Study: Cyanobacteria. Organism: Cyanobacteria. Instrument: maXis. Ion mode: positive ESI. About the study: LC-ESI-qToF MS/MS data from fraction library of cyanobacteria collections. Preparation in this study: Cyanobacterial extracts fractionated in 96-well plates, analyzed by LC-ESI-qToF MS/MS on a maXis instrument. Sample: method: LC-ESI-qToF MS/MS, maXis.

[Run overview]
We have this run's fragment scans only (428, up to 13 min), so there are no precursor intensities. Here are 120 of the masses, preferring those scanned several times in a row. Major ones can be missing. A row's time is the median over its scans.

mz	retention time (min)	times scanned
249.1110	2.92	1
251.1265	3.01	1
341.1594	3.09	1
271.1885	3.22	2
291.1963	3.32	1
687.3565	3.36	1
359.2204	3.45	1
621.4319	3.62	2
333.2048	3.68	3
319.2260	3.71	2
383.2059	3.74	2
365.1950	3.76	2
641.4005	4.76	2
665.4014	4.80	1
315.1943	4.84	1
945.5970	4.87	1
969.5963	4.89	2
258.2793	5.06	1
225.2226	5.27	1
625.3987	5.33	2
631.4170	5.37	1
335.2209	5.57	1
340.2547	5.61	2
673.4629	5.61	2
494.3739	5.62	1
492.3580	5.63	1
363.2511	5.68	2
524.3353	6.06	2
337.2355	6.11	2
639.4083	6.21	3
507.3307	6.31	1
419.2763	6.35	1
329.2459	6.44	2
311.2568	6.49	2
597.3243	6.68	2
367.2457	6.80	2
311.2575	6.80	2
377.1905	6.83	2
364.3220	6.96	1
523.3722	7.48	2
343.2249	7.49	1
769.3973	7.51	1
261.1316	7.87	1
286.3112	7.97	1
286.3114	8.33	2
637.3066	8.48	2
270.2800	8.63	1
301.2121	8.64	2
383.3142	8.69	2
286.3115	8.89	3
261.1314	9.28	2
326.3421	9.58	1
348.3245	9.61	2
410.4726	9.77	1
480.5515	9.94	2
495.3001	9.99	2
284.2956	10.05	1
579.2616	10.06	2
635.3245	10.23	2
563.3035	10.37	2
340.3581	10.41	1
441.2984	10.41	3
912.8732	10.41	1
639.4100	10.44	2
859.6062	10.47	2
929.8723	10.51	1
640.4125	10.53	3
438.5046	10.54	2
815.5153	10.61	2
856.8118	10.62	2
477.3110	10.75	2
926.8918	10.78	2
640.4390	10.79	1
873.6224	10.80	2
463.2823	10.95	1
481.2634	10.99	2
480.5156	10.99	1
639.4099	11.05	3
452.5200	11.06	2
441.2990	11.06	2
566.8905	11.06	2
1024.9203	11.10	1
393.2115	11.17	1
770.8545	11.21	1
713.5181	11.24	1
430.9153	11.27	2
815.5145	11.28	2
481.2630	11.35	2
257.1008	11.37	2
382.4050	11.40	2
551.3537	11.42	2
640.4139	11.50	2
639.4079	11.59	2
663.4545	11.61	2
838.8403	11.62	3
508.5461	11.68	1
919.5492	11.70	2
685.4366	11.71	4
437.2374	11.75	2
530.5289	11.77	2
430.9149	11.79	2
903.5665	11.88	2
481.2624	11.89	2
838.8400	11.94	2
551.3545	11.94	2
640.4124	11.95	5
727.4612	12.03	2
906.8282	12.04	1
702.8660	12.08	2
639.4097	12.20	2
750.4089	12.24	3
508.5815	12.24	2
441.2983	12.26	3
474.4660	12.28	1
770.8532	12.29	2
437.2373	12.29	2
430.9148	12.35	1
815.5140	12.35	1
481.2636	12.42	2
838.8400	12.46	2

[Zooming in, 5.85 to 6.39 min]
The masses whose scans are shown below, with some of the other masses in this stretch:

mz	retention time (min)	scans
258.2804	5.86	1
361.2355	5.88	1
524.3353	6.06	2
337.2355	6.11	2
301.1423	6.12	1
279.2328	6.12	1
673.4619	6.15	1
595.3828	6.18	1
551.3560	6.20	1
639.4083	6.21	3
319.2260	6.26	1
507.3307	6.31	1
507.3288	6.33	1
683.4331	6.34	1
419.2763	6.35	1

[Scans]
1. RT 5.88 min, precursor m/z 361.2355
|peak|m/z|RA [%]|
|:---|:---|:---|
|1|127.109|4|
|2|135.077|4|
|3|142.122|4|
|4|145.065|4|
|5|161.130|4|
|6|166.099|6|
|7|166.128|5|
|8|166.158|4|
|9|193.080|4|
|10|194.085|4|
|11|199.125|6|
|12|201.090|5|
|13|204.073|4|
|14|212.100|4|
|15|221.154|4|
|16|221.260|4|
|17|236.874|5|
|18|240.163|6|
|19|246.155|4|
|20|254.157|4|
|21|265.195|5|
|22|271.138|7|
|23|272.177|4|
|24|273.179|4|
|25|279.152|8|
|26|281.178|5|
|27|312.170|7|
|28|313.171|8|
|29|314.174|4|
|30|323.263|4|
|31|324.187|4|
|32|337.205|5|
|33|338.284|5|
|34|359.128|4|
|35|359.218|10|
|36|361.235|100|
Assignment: Ion formula probably C22H33O4+. A better scan would help confirm this.

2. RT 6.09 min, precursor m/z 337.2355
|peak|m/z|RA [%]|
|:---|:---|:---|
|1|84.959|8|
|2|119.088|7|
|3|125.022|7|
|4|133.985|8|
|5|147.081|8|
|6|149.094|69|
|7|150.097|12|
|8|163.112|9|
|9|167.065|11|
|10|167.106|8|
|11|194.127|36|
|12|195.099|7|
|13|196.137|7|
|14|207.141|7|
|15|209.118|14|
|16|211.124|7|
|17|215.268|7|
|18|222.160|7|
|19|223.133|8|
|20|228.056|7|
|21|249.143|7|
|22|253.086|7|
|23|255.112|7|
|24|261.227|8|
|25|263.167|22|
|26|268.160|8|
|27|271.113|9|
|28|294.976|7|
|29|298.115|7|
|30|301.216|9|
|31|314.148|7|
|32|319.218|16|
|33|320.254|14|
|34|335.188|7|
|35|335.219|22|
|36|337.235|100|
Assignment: Ion formula probably C20H33O4+. A better scan would help confirm this. Much of the strong signal is not assigned to this ion.

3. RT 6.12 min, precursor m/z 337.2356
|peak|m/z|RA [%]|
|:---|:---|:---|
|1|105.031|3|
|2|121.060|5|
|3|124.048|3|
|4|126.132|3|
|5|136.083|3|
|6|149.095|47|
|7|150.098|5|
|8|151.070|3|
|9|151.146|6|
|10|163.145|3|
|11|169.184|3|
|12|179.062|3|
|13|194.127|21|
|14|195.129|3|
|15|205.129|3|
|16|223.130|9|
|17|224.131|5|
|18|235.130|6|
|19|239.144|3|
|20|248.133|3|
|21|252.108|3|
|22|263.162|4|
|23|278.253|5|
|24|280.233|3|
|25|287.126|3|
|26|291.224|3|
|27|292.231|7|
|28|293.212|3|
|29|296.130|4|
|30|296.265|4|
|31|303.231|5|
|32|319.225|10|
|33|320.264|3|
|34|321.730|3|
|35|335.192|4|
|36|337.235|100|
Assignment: Ion formula probably C20H33O4+. A better scan would help confirm this. Estimated probability 0.75.
Annotated peaks: 337.235 C20H33O4+ precursor; 319.225 C20H31O3+ loss of H2O; 293.212 C18H29O3+ loss of C2H4O; 263.162 C16H23O3+ loss of C4H10O; 239.144 C17H19O+; 223.130 C13H19O3+; 151.146 C11H19+; 149.095 C10H13O+

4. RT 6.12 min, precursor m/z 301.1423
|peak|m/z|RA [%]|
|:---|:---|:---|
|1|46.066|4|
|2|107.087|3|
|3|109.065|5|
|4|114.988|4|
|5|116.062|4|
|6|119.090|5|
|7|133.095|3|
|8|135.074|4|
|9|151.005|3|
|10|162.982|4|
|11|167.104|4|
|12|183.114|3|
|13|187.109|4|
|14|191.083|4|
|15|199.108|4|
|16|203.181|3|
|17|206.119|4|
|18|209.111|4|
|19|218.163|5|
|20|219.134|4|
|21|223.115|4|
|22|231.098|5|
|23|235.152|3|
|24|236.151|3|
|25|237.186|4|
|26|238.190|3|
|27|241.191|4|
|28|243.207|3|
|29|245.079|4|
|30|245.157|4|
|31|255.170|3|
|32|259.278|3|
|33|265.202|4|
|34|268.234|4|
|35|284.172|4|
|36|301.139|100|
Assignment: Ion formula probably C16H22NaO4+. Another ion of the same compound would help confirm this.

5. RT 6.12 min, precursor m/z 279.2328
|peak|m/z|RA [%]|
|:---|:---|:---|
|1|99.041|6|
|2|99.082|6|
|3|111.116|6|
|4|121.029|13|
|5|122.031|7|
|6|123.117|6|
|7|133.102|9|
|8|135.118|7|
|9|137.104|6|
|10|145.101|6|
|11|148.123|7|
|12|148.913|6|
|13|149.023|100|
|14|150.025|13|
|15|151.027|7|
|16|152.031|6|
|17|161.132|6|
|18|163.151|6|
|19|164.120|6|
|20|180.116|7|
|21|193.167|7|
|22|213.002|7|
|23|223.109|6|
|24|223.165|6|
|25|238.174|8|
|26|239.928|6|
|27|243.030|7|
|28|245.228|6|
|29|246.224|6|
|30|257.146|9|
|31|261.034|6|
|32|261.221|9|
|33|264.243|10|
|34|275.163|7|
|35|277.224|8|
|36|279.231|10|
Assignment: Ion formula probably C18H31O2+. Much of the strong signal is not assigned to this ion.

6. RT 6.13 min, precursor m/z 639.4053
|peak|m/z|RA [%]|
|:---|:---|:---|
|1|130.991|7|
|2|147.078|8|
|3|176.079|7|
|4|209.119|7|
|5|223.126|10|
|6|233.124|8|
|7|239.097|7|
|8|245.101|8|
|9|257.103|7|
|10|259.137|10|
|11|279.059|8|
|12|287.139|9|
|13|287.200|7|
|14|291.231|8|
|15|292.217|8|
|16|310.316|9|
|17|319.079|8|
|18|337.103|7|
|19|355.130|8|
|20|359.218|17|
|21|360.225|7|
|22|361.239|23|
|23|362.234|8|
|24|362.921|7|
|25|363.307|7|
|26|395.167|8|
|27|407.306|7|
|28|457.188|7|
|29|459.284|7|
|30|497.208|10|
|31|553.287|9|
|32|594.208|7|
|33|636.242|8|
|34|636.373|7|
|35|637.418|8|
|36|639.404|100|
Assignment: Ion formula probably C33H60NaO10+. Another ion of the same compound would help confirm this.

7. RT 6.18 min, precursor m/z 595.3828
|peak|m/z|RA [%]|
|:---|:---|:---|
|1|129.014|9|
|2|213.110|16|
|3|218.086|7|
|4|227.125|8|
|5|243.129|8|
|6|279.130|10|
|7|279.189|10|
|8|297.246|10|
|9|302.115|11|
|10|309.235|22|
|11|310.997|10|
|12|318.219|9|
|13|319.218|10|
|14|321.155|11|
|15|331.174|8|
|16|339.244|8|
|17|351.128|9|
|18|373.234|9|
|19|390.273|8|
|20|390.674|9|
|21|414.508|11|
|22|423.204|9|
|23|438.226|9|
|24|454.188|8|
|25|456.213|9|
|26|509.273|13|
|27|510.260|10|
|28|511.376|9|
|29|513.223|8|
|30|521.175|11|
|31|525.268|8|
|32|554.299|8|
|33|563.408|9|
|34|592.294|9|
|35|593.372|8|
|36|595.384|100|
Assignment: Ion formula probably C31H56NaO9+. Another ion of the same compound would help confirm this.

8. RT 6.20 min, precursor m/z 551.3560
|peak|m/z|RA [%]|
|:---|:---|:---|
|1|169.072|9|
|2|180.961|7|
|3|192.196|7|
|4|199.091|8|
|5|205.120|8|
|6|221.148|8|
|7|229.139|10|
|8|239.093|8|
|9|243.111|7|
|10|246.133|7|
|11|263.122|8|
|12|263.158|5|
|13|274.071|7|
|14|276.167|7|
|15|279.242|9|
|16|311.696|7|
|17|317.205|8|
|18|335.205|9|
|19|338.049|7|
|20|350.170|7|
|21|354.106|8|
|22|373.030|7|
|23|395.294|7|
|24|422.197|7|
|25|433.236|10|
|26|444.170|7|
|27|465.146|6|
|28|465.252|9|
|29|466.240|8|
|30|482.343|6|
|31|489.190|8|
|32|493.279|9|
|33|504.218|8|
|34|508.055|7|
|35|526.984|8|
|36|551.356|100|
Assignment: Ion formula probably C29H52NaO8+. Another ion of the same compound would help confirm this.

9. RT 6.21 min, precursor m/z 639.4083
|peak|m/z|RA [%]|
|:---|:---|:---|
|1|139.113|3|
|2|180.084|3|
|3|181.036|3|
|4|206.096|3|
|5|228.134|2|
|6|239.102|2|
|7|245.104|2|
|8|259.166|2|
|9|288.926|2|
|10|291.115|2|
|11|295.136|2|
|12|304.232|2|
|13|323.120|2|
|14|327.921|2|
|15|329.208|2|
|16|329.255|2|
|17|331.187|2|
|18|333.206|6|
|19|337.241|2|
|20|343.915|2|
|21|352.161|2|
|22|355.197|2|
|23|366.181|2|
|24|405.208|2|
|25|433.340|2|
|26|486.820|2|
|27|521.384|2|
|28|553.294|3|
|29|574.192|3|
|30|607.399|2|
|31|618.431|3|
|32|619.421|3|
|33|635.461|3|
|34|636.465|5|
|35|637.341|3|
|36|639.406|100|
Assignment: Ion formula probably C33H60NaO10+. Another ion of the same compound would help confirm this.

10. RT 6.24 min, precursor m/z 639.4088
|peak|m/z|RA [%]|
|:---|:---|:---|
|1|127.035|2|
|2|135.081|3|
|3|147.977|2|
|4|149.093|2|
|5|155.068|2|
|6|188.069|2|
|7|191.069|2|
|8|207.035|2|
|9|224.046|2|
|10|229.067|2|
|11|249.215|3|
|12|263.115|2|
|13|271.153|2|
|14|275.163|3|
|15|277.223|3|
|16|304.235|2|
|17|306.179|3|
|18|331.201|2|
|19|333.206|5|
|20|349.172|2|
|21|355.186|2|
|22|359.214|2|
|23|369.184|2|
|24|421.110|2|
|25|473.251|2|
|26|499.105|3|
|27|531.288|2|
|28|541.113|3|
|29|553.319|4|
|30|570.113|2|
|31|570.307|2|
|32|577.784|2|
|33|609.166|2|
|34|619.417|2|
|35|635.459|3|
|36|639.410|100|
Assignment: Likely Nonoxynol-9, CCCCCCCCCc1ccc(OCCOCCOCCOCCOCCOCCOCCOCCOCCO)cc1 or a close isomer (C33H60O10, [M+Na]+). Another ion of the same compound would help confirm this. Estimated probability 0.77.
Annotated peaks: 639.410 C33H60NaO10+ precursor; 369.184 C17H30NaO7+; 263.115 C11H19O7+; 155.068 C6H12NaO3+; 149.093 C8H14NaO+; 135.081 C9H11O+; 127.035 C4H8NaO3+

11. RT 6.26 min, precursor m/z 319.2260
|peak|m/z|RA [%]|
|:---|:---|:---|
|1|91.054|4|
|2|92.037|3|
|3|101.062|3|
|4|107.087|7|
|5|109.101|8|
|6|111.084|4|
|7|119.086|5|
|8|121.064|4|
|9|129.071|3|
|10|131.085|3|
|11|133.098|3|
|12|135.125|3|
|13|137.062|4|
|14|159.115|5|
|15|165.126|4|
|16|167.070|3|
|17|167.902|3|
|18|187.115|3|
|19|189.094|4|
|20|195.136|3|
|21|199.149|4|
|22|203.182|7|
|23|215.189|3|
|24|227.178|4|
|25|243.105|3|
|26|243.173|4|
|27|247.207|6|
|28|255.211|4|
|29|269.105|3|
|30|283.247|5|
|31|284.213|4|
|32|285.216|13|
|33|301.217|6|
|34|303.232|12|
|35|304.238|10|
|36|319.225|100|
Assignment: Ion formula probably C20H31O3+.

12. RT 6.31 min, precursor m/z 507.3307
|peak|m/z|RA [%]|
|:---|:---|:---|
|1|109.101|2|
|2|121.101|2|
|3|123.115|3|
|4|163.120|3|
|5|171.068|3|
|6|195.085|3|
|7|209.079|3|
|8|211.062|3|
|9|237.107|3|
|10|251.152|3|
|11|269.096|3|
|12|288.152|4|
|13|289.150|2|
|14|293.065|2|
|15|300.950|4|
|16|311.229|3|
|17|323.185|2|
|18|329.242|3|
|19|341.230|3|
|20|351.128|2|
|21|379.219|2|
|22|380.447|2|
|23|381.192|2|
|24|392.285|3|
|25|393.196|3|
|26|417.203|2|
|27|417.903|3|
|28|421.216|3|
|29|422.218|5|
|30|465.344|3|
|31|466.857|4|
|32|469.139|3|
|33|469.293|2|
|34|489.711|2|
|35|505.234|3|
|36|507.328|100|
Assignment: Ion formula probably C29H47O7+. A better scan would help confirm this.

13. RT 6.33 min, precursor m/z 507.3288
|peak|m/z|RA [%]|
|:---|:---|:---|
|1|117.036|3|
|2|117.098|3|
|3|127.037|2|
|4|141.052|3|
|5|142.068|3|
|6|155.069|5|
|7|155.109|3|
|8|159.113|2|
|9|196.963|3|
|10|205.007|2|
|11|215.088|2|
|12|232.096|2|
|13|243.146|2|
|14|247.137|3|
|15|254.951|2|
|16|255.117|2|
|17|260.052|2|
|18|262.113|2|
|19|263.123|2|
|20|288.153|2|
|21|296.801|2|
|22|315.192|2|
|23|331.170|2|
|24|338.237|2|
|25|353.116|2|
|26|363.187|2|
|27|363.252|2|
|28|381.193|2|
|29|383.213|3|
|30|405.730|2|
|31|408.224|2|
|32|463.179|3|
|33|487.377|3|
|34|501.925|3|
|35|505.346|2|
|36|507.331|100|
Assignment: Ion formula probably C29H47O7+. A better scan would help confirm this.

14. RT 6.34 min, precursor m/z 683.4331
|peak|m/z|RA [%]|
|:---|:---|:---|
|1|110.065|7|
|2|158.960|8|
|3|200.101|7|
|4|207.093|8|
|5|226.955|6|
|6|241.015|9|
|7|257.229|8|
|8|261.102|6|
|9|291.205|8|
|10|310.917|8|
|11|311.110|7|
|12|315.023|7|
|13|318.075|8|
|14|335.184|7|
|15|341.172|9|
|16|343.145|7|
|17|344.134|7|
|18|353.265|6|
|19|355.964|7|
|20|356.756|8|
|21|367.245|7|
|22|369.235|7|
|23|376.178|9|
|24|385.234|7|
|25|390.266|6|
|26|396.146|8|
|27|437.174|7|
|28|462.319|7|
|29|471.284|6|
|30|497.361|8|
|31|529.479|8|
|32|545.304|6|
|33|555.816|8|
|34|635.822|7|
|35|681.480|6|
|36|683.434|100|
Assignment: Ion formula probably C35H64NaO11+. Another ion of the same compound would help confirm this.

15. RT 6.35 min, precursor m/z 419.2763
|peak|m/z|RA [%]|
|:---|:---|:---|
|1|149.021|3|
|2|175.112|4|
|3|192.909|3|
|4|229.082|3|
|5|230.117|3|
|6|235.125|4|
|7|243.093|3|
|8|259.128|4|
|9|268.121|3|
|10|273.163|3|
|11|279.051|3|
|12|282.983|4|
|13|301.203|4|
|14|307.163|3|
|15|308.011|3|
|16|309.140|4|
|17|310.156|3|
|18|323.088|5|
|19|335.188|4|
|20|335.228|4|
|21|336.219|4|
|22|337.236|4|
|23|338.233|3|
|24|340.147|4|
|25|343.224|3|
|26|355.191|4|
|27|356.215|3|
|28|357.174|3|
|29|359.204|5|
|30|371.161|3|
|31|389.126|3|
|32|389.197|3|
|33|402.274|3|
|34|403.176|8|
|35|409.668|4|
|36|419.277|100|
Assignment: Ion formula probably C23H40NaO5+. Another ion of the same compound would help confirm this.

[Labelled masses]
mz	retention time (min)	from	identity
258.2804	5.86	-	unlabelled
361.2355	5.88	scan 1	tentatively C22H33O4+
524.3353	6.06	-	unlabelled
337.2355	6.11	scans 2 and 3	tentatively C20H33O4+ (the spectrum may be mixed)
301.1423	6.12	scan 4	tentatively C16H22NaO4+
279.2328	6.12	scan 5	tentatively C18H31O2+ (the spectrum may be mixed)
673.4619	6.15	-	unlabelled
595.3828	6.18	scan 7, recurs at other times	tentatively C31H56NaO9+ (perhaps background, or a peak's tail)
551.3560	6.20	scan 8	tentatively C29H52NaO8+
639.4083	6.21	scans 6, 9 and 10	likely Nonoxynol-9 or an isomer, C33H60O10 [M+Na]+, usually a lab contaminant
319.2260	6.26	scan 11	tentatively C20H31O3+
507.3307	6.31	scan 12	tentatively C29H47O7+
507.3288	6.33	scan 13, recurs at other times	tentatively C29H47O7+ (perhaps background, or a peak's tail)
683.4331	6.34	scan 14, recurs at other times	tentatively C35H64NaO11+ (perhaps background, or a peak's tail)
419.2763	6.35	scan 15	tentatively C23H40NaO5+